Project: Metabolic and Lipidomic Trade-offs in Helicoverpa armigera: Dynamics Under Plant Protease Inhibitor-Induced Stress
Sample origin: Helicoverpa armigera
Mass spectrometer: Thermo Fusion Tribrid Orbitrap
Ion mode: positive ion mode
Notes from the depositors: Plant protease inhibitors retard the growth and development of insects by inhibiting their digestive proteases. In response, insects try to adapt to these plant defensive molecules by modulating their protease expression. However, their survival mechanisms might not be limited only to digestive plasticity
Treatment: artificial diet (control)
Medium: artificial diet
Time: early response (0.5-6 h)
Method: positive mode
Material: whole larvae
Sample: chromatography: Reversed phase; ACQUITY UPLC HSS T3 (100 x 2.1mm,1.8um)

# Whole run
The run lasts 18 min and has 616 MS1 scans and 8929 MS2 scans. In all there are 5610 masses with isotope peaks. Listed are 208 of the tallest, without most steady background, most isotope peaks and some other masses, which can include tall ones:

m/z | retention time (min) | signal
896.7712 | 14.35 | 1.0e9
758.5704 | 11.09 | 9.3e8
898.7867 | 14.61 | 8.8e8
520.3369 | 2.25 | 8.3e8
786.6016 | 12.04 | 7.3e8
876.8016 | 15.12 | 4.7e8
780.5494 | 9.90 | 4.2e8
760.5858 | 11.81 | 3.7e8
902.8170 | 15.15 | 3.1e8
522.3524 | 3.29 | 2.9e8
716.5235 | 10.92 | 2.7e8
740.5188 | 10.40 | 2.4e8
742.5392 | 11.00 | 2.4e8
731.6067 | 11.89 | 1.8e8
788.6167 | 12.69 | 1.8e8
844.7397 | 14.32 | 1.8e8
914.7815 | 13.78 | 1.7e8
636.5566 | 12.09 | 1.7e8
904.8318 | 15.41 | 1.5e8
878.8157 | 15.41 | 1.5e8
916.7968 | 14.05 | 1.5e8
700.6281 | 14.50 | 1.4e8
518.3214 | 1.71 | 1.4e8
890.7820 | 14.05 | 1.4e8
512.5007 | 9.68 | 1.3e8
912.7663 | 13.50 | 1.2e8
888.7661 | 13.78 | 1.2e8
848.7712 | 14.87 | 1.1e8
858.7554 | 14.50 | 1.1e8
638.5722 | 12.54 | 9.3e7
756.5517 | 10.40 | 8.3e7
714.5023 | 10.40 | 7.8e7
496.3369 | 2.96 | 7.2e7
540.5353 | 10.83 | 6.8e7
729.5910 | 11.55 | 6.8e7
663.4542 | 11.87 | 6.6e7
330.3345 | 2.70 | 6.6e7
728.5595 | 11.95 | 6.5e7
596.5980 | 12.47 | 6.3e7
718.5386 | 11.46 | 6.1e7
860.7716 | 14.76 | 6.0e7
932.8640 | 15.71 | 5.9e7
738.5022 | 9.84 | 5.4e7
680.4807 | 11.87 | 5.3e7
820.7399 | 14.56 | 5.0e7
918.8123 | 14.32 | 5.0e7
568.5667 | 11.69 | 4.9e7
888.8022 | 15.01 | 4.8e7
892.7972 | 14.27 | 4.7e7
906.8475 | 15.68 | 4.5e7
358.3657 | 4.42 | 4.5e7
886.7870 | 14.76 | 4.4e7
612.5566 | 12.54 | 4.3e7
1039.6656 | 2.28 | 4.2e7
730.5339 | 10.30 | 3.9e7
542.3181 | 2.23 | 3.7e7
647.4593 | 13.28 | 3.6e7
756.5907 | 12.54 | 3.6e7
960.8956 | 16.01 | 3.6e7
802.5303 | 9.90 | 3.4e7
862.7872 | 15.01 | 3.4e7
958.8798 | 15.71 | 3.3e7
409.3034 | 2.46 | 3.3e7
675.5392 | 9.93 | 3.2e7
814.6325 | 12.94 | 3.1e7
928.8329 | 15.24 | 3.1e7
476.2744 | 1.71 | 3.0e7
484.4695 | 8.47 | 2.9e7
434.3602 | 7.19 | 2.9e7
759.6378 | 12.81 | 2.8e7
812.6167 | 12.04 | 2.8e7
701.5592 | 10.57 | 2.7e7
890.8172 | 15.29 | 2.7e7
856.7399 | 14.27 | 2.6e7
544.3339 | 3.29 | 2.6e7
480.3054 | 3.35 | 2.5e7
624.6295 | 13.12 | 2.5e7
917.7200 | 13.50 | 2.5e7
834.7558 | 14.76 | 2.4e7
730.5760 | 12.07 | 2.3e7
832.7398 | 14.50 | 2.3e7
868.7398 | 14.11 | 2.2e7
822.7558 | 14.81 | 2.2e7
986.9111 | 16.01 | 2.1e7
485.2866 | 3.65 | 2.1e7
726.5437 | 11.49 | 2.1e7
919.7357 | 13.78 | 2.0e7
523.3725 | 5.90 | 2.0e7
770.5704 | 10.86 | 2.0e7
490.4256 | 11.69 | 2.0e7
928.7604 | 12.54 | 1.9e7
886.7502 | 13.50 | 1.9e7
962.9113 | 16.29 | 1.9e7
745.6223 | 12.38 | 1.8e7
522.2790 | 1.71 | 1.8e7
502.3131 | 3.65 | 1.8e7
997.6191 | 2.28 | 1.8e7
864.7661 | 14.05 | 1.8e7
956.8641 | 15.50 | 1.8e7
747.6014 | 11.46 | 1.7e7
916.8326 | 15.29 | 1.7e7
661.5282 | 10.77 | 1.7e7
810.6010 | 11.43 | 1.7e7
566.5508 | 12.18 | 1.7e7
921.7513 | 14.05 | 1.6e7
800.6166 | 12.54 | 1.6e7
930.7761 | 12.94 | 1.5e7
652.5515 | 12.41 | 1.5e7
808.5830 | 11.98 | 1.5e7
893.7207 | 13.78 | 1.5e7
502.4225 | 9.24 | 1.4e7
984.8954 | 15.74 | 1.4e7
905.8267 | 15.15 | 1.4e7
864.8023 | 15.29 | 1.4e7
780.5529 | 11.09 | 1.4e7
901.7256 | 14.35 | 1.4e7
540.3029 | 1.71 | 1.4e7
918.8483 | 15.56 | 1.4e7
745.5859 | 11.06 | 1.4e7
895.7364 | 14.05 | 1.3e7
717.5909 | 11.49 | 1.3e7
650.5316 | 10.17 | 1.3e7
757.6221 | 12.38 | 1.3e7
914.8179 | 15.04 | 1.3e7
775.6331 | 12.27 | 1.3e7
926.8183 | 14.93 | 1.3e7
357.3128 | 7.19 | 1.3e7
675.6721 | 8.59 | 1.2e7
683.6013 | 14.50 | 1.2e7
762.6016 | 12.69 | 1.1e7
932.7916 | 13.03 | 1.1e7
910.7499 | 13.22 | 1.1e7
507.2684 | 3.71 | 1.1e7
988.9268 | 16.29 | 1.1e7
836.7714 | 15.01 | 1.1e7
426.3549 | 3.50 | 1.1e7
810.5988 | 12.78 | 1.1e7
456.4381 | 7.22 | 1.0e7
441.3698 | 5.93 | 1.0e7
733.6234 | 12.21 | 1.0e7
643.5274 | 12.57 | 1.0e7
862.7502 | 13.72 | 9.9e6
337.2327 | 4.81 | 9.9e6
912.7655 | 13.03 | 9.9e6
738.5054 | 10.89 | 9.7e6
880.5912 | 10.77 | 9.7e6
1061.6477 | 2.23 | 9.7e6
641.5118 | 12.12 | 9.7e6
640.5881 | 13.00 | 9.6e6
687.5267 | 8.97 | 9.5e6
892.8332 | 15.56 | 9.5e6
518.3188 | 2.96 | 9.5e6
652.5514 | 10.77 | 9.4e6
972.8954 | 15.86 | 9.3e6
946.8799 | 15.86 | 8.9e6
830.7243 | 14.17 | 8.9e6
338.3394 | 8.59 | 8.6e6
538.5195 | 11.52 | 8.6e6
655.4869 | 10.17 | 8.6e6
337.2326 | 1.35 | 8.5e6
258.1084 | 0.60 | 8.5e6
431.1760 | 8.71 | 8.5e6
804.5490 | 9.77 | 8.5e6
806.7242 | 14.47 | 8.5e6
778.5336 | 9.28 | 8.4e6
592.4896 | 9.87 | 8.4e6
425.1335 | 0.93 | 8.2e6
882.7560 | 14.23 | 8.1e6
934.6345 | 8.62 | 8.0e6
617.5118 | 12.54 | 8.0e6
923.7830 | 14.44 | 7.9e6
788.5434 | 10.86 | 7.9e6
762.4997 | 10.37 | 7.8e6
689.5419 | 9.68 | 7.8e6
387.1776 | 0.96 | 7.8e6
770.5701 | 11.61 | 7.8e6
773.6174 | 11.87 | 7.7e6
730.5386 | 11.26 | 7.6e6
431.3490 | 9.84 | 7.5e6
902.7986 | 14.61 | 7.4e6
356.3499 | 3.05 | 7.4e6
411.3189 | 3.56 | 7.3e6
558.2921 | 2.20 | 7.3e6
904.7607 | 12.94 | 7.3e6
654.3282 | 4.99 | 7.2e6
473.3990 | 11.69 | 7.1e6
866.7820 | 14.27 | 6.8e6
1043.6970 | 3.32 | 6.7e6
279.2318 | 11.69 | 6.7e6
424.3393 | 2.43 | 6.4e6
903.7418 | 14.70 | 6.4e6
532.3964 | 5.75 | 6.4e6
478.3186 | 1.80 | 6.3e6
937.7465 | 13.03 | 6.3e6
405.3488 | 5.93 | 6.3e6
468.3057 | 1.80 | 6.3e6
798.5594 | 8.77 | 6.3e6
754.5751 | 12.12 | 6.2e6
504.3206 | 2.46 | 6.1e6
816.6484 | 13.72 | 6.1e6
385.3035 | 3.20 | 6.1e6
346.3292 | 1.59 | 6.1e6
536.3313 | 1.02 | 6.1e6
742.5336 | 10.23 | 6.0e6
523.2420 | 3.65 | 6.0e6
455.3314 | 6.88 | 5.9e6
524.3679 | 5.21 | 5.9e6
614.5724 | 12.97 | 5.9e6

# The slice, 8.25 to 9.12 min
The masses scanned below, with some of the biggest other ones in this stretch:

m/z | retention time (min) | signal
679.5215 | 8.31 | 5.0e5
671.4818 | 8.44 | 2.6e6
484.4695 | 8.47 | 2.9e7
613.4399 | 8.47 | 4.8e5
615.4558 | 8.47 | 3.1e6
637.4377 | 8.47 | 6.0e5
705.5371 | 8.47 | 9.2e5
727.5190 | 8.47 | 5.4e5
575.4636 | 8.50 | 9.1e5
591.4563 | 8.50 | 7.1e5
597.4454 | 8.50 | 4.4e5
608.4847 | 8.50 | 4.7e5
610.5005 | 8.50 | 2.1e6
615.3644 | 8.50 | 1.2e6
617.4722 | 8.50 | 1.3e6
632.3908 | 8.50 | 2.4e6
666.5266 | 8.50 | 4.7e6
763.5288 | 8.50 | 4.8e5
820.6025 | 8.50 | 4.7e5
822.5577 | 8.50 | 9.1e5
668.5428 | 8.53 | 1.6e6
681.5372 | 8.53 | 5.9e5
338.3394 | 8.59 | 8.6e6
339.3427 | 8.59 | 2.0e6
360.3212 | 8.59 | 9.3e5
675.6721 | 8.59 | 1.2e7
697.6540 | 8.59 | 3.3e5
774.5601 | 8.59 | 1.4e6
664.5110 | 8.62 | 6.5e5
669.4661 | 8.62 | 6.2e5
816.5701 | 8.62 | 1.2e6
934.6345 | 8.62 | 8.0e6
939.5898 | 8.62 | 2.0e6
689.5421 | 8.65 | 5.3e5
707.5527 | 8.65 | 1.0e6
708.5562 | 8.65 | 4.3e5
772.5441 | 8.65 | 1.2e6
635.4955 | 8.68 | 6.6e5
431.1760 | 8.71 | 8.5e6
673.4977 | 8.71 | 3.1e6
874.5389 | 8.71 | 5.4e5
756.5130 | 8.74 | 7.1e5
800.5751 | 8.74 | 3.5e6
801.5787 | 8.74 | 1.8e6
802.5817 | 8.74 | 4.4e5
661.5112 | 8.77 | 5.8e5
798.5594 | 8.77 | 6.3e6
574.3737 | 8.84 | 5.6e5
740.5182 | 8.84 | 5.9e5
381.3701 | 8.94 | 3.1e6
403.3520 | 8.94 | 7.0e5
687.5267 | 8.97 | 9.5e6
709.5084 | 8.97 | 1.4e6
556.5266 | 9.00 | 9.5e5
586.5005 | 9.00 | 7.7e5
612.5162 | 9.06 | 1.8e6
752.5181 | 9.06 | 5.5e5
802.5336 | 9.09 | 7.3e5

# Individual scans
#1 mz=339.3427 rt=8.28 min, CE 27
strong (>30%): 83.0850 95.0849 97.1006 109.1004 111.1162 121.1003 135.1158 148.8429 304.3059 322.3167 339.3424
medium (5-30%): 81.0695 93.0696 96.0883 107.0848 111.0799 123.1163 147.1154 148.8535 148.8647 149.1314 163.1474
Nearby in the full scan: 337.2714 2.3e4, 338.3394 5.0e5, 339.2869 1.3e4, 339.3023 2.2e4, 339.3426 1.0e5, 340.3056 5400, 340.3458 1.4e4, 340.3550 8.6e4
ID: A weak lead: FA 22:1 amide, C22H43NO, [M+H]+. What was isolated is the M+1 isotope of that ion. Estimated probability 0.70.

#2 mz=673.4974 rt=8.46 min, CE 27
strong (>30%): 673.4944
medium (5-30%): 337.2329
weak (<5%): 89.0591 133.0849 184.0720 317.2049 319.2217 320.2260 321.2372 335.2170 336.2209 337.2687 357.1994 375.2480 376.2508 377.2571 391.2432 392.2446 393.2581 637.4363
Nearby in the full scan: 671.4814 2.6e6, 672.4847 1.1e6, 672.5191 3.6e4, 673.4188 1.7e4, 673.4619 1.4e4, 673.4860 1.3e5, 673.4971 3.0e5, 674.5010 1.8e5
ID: Best ion formula, uncertain: C39H70NaO7+.
Peak formulas, by exact mass: 673.4944 C39H70NaO7+ precursor | 357.1994 C20H30NaO4+ | 337.2687 C19H38NaO3+ | 321.2372 C18H34NaO3+ | 319.2217 C18H32NaO3+ | 317.2049 C18H30NaO3+

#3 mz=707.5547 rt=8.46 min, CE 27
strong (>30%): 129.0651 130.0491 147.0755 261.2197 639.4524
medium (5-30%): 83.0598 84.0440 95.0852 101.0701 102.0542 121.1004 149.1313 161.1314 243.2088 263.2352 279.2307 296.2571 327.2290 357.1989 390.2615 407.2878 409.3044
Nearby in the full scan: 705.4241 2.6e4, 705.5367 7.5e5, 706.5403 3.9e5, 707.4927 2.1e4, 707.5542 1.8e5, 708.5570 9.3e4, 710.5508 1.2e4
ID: Best ion formula, uncertain: C41H75N2O7+. Estimated probability 0.59.
Peak formulas, by exact mass: 409.3044 C23H41N2O4+ | 407.2878 C23H39N2O4+ | 390.2615 C23H36NO4+ | 357.1989 C17H29N2O6+ | 296.2571 C18H34NO2+ | 279.2307 C18H31O2+ | 263.2352 C18H31O+ | 261.2197 C18H29O+ | 243.2088 C18H27+ | 161.1314 C12H17+ | 149.1313 C11H17+ | 147.0755 C5H11N2O3+ | 130.0491 C5H8NO3+ | 129.0651 C5H9N2O2+ | 121.1004 C9H13+ | 102.0542 C4H8NO2+ | 101.0701 C4H9N2O+ | 95.0852 C7H11+ | 84.0440 C4H6NO+ | 83.0598 C4H7N2+

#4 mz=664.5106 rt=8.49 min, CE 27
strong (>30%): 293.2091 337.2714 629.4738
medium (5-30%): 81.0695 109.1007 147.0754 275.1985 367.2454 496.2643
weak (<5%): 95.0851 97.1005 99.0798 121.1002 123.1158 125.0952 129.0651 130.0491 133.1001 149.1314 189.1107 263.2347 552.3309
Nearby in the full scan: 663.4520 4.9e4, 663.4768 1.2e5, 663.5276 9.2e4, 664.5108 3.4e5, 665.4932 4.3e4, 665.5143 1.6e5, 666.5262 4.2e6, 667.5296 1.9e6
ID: Best ion formula, uncertain: C39H70NO7+.
Peak formulas, by exact mass: 629.4738 C39H65O6+ | 367.2454 C21H35O5+ | 337.2714 C21H37O3+ | 293.2091 C18H29O3+ | 275.1985 C18H27O2+ | 109.1007 C8H13+ | 95.0851 C7H11+ | 81.0695 C6H9+

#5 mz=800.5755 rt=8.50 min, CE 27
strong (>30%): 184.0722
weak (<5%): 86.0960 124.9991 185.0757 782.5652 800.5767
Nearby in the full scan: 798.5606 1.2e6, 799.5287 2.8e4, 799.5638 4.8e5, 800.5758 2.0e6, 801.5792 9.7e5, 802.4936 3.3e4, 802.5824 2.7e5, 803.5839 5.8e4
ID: Best ion formula, uncertain: C44H83NO9P+. Estimated probability 0.88. Likely class: Glycerophospholipids.
Peak formulas, by exact mass: 800.5767 C44H83NO9P+ precursor | 184.0722 C5H15NO4P+

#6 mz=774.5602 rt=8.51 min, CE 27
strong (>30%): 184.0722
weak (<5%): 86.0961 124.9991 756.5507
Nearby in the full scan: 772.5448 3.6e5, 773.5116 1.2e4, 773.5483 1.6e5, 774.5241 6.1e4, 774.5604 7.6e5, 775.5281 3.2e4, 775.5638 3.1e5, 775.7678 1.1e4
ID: Probably PC 34:2;O, C42H80NO9P, as [M+H]+. Estimated probability 0.87.
Peak formulas, by exact mass: 184.0722 C5H15NO4P+

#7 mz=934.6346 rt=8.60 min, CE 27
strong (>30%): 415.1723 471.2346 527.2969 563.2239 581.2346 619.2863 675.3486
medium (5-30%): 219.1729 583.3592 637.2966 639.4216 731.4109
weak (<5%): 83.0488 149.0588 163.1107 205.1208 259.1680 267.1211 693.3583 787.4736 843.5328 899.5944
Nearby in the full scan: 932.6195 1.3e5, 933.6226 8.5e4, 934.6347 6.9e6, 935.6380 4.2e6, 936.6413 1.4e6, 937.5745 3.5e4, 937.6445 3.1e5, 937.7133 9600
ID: Tentatively CC(C)(C)c1cc(CCC(=O)OCC(CO)(COC(=O)CCc2cc(C(C)(C)C)c(O)c(C(C)(C)C)c2)COC(=O)CCc2cc(C(C)(C)C)c(O)c(C(C)(C)C)c2)cc(C(C)(C)C)c1O (C56H84O10, [M+NH4]+). Estimated probability 0.70.
Peak formulas, by exact mass: 639.4216 C39H59O7+ | 637.2966 C36H45O10+ | 583.3592 C35H51O7+ | 581.2346 C32H37O10+ | 527.2969 C31H43O7+ | 471.2346 C27H35O7+ | 415.1723 C23H27O7+ | 219.1729 C15H23O+
Candidates for C56H84O10 [M+NH4]+, with the chance of each: CC(C)(C)c1cc(CCC(=O)OCC(CO)(COC(=O)CCc2cc(C(C)(C)C)c(O)c(C(C)(C)C)c2)COC(=O)CCc2cc(C(C)(C)C)c(O)c(C(C)(C)C)c2)cc(C(C)(C)C)c1O: 70% | not listed: 30%

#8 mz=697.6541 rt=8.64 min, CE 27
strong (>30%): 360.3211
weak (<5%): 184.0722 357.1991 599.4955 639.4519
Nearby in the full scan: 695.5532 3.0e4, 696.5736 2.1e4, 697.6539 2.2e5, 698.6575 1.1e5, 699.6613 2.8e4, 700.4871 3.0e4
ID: The ion is C44H86N2NaO2+. Estimated probability 0.91.

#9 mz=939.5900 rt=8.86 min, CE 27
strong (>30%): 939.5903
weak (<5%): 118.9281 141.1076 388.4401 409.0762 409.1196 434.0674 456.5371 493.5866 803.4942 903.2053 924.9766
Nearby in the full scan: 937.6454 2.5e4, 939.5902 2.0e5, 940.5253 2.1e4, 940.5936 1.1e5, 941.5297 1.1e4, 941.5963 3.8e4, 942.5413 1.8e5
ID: This mass peaks at the same time as that of scan 7, and together they fit one molecule, C56H84O10, as [M+NH4]+ there and [M+Na]+ here. So this ion is probably C56H84NaO10+.

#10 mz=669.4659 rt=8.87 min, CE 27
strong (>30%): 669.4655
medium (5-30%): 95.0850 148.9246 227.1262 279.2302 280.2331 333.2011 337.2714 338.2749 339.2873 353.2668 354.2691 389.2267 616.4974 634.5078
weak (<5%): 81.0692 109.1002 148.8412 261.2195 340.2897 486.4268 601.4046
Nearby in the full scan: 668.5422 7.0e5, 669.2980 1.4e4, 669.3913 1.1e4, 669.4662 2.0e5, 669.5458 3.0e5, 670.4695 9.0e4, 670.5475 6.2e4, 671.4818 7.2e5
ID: Best ion formula, uncertain: C39H66NaO7+. The spectrum may be mixed.
Peak formulas, by exact mass: 669.4655 C39H66NaO7+ precursor | 601.4046 C34H58NaO7+ | 389.2267 C21H34NaO5+ | 333.2011 C18H30NaO4+ | 109.1002 C8H13+ | 95.0850 C7H11+ | 81.0692 C6H9+

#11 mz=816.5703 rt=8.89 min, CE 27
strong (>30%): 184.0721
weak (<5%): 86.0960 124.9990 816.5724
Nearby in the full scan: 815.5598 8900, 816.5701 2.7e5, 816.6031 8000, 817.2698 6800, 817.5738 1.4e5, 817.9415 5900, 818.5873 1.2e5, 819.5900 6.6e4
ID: Probably PC 36:3;O2, C44H82NO10P, as [M+H]+. Estimated probability 0.88.
Peak formulas, by exact mass: 816.5724 C44H83NO10P+ precursor | 184.0721 C5H15NO4P+

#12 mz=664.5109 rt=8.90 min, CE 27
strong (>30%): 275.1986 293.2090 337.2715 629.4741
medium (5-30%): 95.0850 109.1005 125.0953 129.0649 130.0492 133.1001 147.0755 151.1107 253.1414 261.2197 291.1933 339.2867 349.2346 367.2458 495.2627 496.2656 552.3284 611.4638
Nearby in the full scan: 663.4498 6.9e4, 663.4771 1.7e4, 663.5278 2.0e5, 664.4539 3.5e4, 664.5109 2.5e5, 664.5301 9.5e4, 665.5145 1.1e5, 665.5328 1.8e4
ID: Best ion formula, uncertain: C39H70NO7+.
Peak formulas, by exact mass: 629.4741 C39H65O6+ | 611.4638 C39H63O5+ | 367.2458 C21H35O5+ | 349.2346 C21H33O4+ | 339.2867 C21H39O3+ | 337.2715 C21H37O3+ | 293.2090 C18H29O3+ | 291.1933 C18H27O3+ | 275.1986 C18H27O2+ | 261.2197 C18H29O+ | 253.1414 C14H21O4+ | 151.1107 C10H15O+ | 133.1001 C10H13+ | 125.0953 C8H13O+ | 109.1005 C8H13+ | 95.0850 C7H11+

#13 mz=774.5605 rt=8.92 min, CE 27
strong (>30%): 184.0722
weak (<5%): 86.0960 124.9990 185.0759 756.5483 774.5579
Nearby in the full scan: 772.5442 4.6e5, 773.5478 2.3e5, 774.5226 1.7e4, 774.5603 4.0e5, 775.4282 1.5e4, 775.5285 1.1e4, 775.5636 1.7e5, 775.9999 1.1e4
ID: Ion C42H81NO9P+, likely [M+H]+ of C42H80NO9P; structure open. Estimated probability 0.85. Likely class: Glycerophospholipids.
Peak formulas, by exact mass: 774.5579 C42H81NO9P+ precursor | 184.0722 C5H15NO4P+

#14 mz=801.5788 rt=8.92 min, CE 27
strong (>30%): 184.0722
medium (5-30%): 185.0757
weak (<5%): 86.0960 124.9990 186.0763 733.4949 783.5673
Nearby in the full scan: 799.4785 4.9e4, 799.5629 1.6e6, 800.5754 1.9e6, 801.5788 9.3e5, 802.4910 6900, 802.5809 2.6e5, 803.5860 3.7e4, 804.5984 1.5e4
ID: Probably PC 36:3;O, C44H82NO9P, as [M+H]+. What was isolated is the M+1 isotope of that ion. Estimated probability 0.79.

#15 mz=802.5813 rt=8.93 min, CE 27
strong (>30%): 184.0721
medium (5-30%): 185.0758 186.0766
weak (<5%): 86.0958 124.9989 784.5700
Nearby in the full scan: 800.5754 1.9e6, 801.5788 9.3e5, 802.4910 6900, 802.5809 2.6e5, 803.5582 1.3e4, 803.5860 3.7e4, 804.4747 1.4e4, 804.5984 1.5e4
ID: Probably PC 36:3;O, C44H82NO9P, as [M+H]+. What was isolated is the M+2 isotope of that ion. Estimated probability 0.71.

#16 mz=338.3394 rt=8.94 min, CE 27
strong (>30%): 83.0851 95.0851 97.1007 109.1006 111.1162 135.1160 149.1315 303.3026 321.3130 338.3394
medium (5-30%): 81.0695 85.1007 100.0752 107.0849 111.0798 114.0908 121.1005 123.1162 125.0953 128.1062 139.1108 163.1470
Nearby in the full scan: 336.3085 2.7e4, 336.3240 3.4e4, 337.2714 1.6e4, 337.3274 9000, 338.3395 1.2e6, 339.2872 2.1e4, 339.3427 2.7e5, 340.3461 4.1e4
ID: Lipid FA 22:1 amide (C22H43NO, [M+H]+), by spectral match. Double-bond position and branching are not determined. Belongs to fatty acid amide.
Peak formulas, by exact mass: 338.3394 C22H44NO+ precursor | 321.3130 C22H41O+ | 303.3026 C22H39+ | 163.1470 C12H19+ | 149.1315 C11H17+ | 139.1108 C9H15O+ | 135.1160 C10H15+ | 128.1062 C7H14NO+ | 125.0953 C8H13O+ | 123.1162 C9H15+ | 121.1005 C9H13+ | 114.0908 C6H12NO+ | 111.1162 C8H15+ | 111.0798 C7H11O+ | 109.1006 C8H13+ | 107.0849 C8H11+ | 100.0752 C5H10NO+ | 97.1007 C7H13+ | 95.0851 C7H11+ | 85.1007 C6H13+ | 83.0851 C6H11+ | 81.0695 C6H9+

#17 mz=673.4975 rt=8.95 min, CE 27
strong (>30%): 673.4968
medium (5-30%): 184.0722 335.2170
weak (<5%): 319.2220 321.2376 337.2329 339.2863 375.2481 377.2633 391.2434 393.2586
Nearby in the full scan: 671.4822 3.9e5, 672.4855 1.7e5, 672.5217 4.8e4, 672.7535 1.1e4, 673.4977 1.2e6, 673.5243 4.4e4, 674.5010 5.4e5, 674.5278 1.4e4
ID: Tentative formulas, best first: C39H70NaO7+ 0.18. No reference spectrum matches.

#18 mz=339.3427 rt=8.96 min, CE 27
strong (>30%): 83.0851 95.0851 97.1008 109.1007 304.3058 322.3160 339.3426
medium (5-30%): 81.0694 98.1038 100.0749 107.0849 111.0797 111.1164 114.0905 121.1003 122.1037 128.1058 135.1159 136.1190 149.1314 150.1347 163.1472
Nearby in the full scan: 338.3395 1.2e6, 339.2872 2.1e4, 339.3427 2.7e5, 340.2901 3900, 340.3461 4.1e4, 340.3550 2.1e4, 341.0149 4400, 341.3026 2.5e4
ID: A weak lead: FA 22:1 amide, C22H43NO, [M+H]+. What was isolated is the M+1 isotope of that ion. Estimated probability 0.86.

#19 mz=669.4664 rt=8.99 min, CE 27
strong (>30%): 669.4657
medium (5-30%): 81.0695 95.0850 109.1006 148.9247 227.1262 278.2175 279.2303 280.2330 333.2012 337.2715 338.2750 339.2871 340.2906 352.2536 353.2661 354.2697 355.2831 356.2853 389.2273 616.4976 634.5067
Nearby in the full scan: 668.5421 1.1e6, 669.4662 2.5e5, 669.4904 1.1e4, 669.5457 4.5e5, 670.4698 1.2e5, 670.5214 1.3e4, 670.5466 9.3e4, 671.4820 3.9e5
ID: Best ion formula, uncertain: C39H66NaO7+. Another ion of the same compound would help confirm this. Estimated probability 0.79. The spectrum may be mixed.
Peak formulas, by exact mass: 669.4657 C39H66NaO7+ precursor | 333.2012 C18H30NaO4+ | 227.1262 C12H19O4+ | 109.1006 C8H13+ | 95.0850 C7H11+ | 81.0695 C6H9+

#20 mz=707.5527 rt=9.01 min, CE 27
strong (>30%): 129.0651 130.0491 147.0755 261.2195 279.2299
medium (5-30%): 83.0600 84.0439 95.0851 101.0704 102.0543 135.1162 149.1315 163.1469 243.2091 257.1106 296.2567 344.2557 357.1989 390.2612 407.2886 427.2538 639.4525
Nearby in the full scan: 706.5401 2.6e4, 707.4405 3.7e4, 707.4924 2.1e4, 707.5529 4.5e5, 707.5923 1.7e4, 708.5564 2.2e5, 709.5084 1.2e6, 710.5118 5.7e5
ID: Best ion formula, uncertain: C41H75N2O7+. Estimated probability 0.59.
Peak formulas, by exact mass: 407.2886 C23H39N2O4+ | 390.2612 C23H36NO4+ | 357.1989 C17H29N2O6+ | 344.2557 C22H34NO2+ | 296.2567 C18H34NO2+ | 279.2299 C18H31O2+ | 261.2195 C18H29O+ | 257.1106 C11H17N2O5+ | 243.2091 C18H27+ | 163.1469 C12H19+ | 149.1315 C11H17+ | 147.0755 C5H11N2O3+ | 135.1162 C10H15+ | 130.0491 C5H8NO3+ | 129.0651 C5H9N2O2+ | 102.0543 C4H8NO2+ | 101.0704 C4H9N2O+ | 95.0851 C7H11+ | 84.0439 C4H6NO+ | 83.0600 C4H7N2+

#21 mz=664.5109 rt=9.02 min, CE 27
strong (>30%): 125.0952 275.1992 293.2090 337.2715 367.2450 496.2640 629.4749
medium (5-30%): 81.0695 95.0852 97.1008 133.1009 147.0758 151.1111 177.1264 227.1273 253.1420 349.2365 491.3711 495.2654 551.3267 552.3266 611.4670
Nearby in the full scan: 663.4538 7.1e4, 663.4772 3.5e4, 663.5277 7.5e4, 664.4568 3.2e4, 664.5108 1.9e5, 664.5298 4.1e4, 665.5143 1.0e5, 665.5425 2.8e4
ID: Best ion formula, uncertain: C39H70NO7+.
Peak formulas, by exact mass: 629.4749 C39H65O6+ | 611.4670 C39H63O5+ | 491.3711 C30H51O5+ | 367.2450 C21H35O5+ | 349.2365 C21H33O4+ | 337.2715 C21H37O3+ | 293.2090 C18H29O3+ | 275.1992 C18H27O2+ | 253.1420 C14H21O4+ | 227.1273 C12H19O4+ | 177.1264 C12H17O+ | 151.1111 C10H15O+ | 133.1009 C10H13+ | 125.0952 C8H13O+ | 97.1008 C7H13+ | 95.0852 C7H11+ | 81.0695 C6H9+

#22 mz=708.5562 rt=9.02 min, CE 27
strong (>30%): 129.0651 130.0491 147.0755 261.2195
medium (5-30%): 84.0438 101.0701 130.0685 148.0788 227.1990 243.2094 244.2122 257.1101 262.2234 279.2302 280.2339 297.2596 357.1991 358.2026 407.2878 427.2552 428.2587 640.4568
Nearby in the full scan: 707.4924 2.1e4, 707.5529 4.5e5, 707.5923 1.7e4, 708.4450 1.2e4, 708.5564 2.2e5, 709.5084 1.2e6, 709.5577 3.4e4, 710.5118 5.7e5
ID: Low-mass fragments fit 130.0491 C5H8NO3+, 101.0701 C4H9N2O+, 84.0438 C4H6NO+. Formula: undetermined. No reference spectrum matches.

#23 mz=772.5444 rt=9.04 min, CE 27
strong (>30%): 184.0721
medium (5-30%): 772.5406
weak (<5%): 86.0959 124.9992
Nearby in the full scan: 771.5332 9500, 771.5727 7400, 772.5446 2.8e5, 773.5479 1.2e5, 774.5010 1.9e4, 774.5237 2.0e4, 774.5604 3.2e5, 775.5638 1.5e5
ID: Probably PC 34:3;O, C42H78NO9P, as [M+H]+. Estimated probability 0.82.
Peak formulas, by exact mass: 772.5406 C42H79NO9P+ precursor | 184.0721 C5H15NO4P+

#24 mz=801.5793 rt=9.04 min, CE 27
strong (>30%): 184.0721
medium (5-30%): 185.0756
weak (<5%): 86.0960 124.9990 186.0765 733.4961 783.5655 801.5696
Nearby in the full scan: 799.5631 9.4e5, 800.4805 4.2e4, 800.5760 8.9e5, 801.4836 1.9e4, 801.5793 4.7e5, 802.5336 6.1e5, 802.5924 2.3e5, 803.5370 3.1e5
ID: Probably PC 36:3;O, C44H82NO9P, as [M+H]+. What was isolated is the M+1 isotope of that ion. Estimated probability 0.77.

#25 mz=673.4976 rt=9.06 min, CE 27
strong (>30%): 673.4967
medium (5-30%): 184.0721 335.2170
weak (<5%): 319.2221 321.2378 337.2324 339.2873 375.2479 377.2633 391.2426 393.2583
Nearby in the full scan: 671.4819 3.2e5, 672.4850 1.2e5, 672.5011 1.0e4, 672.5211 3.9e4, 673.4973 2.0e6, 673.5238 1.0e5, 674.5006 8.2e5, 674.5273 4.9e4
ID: Tentative formulas, best first: C39H70NaO7+ 0.18. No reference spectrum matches.

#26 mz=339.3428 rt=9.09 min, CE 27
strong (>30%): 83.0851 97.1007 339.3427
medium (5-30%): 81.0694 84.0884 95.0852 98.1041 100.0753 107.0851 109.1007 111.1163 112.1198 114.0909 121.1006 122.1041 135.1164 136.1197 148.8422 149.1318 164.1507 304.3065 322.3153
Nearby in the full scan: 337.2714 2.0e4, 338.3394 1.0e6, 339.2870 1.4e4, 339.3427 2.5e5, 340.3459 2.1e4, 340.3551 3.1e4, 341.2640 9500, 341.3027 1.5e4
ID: A weak lead: FA 22:1 amide, C22H43NO, [M+H]+. What was isolated is the M+1 isotope of that ion. Estimated probability 0.91.

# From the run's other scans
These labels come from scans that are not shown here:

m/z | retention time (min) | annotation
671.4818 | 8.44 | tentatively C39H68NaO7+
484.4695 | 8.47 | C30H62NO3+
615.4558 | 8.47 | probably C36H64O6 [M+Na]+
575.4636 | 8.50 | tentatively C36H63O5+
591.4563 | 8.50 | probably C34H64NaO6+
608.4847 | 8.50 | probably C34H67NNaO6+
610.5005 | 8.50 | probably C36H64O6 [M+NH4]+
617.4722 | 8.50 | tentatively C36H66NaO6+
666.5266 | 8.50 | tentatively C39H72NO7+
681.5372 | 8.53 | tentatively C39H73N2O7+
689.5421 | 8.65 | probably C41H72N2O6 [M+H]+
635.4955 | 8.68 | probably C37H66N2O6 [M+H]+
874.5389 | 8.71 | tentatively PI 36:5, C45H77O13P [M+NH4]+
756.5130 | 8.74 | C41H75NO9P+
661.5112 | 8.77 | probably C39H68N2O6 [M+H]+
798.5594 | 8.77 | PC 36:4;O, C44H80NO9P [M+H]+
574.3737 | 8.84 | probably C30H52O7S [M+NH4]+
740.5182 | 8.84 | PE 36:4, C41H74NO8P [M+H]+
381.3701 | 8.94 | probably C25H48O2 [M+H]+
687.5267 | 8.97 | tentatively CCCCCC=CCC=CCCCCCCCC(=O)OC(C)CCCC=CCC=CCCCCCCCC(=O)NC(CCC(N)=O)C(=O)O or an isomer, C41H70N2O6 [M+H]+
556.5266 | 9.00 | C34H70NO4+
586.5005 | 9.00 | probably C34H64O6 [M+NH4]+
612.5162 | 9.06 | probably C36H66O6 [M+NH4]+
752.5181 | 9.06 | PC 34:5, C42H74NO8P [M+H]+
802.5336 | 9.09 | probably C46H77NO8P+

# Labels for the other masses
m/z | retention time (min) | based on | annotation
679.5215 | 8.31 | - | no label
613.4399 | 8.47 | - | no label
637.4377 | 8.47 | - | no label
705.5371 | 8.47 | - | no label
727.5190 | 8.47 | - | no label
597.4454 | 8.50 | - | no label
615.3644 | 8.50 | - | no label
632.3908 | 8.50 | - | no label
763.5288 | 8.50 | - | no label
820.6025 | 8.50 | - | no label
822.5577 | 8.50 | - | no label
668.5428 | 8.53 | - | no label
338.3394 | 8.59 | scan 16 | putatively FA 22:1 amide, C22H43NO [M+H]+, usually a lab contaminant
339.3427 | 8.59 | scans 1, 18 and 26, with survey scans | probably an isotope peak of 338.3394
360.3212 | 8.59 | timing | probably [M+Na]+ of the molecule that gives 338.3394 (putatively FA 22:1 amide), usually a lab contaminant
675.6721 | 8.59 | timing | probably [2M+H]+ of the molecule that gives 338.3394 (putatively FA 22:1 amide), usually a lab contaminant
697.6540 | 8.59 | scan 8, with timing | probably [2M+Na]+ of the molecule that gives 338.3394 (putatively FA 22:1 amide), usually a lab contaminant
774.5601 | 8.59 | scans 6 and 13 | likely PC 34:2;O, C42H80NO9P [M+H]+
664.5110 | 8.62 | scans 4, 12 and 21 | tentatively C39H70NO7+
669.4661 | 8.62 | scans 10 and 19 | tentatively C39H66NaO7+ (the spectrum may be mixed)
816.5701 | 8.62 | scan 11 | likely PC 36:3;O2, C44H82NO10P [M+H]+
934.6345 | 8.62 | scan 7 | tentatively CC(C)(C)c1cc(CCC(=O)OCC(CO)(COC(=O)CCc2cc(C(C)(C)C)c(O)c(C(C)(C)C)c2)COC(=O)CCc2cc(C(C)(C)C)c(O)c(C(C)(C)C)c2)cc(C(C)(C)C)c1O, C56H84O10 [M+NH4]+, usually a lab contaminant
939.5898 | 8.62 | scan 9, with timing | probably [M+Na]+ of the molecule that gives 934.6345 (C56H84O10), usually a lab contaminant
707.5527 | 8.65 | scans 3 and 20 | tentatively C41H75N2O7+
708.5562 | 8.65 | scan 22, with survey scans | probably an isotope peak of 707.5527
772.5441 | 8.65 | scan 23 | likely PC 34:3;O, C42H78NO9P [M+H]+
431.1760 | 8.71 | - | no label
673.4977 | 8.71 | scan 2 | tentatively C39H70NaO7+
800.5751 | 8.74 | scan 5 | tentatively C44H83NO9P+
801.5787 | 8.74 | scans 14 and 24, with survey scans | probably an isotope peak of 800.5751
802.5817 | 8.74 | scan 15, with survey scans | probably an isotope peak of 800.5751
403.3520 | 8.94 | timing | probably [M+Na]+ of the molecule that gives 381.3701 (C25H48O2)
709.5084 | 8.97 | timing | probably [M+Na]+ of the molecule that gives 687.5267 (C41H70N2O6)

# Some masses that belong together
- At 8.59 min, 4 masses probably come from one molecule, putatively FA 22:1 amide (C22H43NO), usually a lab contaminant: 338.3394 [M+H]+, 360.3212 [M+Na]+, 675.6721 [2M+H]+ and 697.6540 [2M+Na]+.
- At 8.62 min, 2 masses probably come from one molecule, tentatively CC(C)(C)c1cc(CCC(=O)OCC(CO)(COC(=O)CCc2cc(C(C)(C)C)c(O)c(C(C)(C)C)c2)COC(=O)CCc2cc(C(C)(C)C)c(O)c(C(C)(C)C)c2)cc(C(C)(C)C)c1O (C56H84O10), usually a lab contaminant: 934.6345 [M+NH4]+ and 939.5898 [M+Na]+.
- At 8.94 min, 2 masses probably come from one molecule, C25H48O2: 381.3701 [M+H]+ and 403.3520 [M+Na]+.
- At 8.97 min, 2 masses probably come from one molecule, tentatively CCCCCC=CCC=CCCCCCCCC(=O)OC(C)CCCC=CCC=CCCCCCCCC(=O)NC(CCC(N)=O)C(=O)O or an isomer (C41H70N2O6): 687.5267 [M+H]+ and 709.5084 [M+Na]+.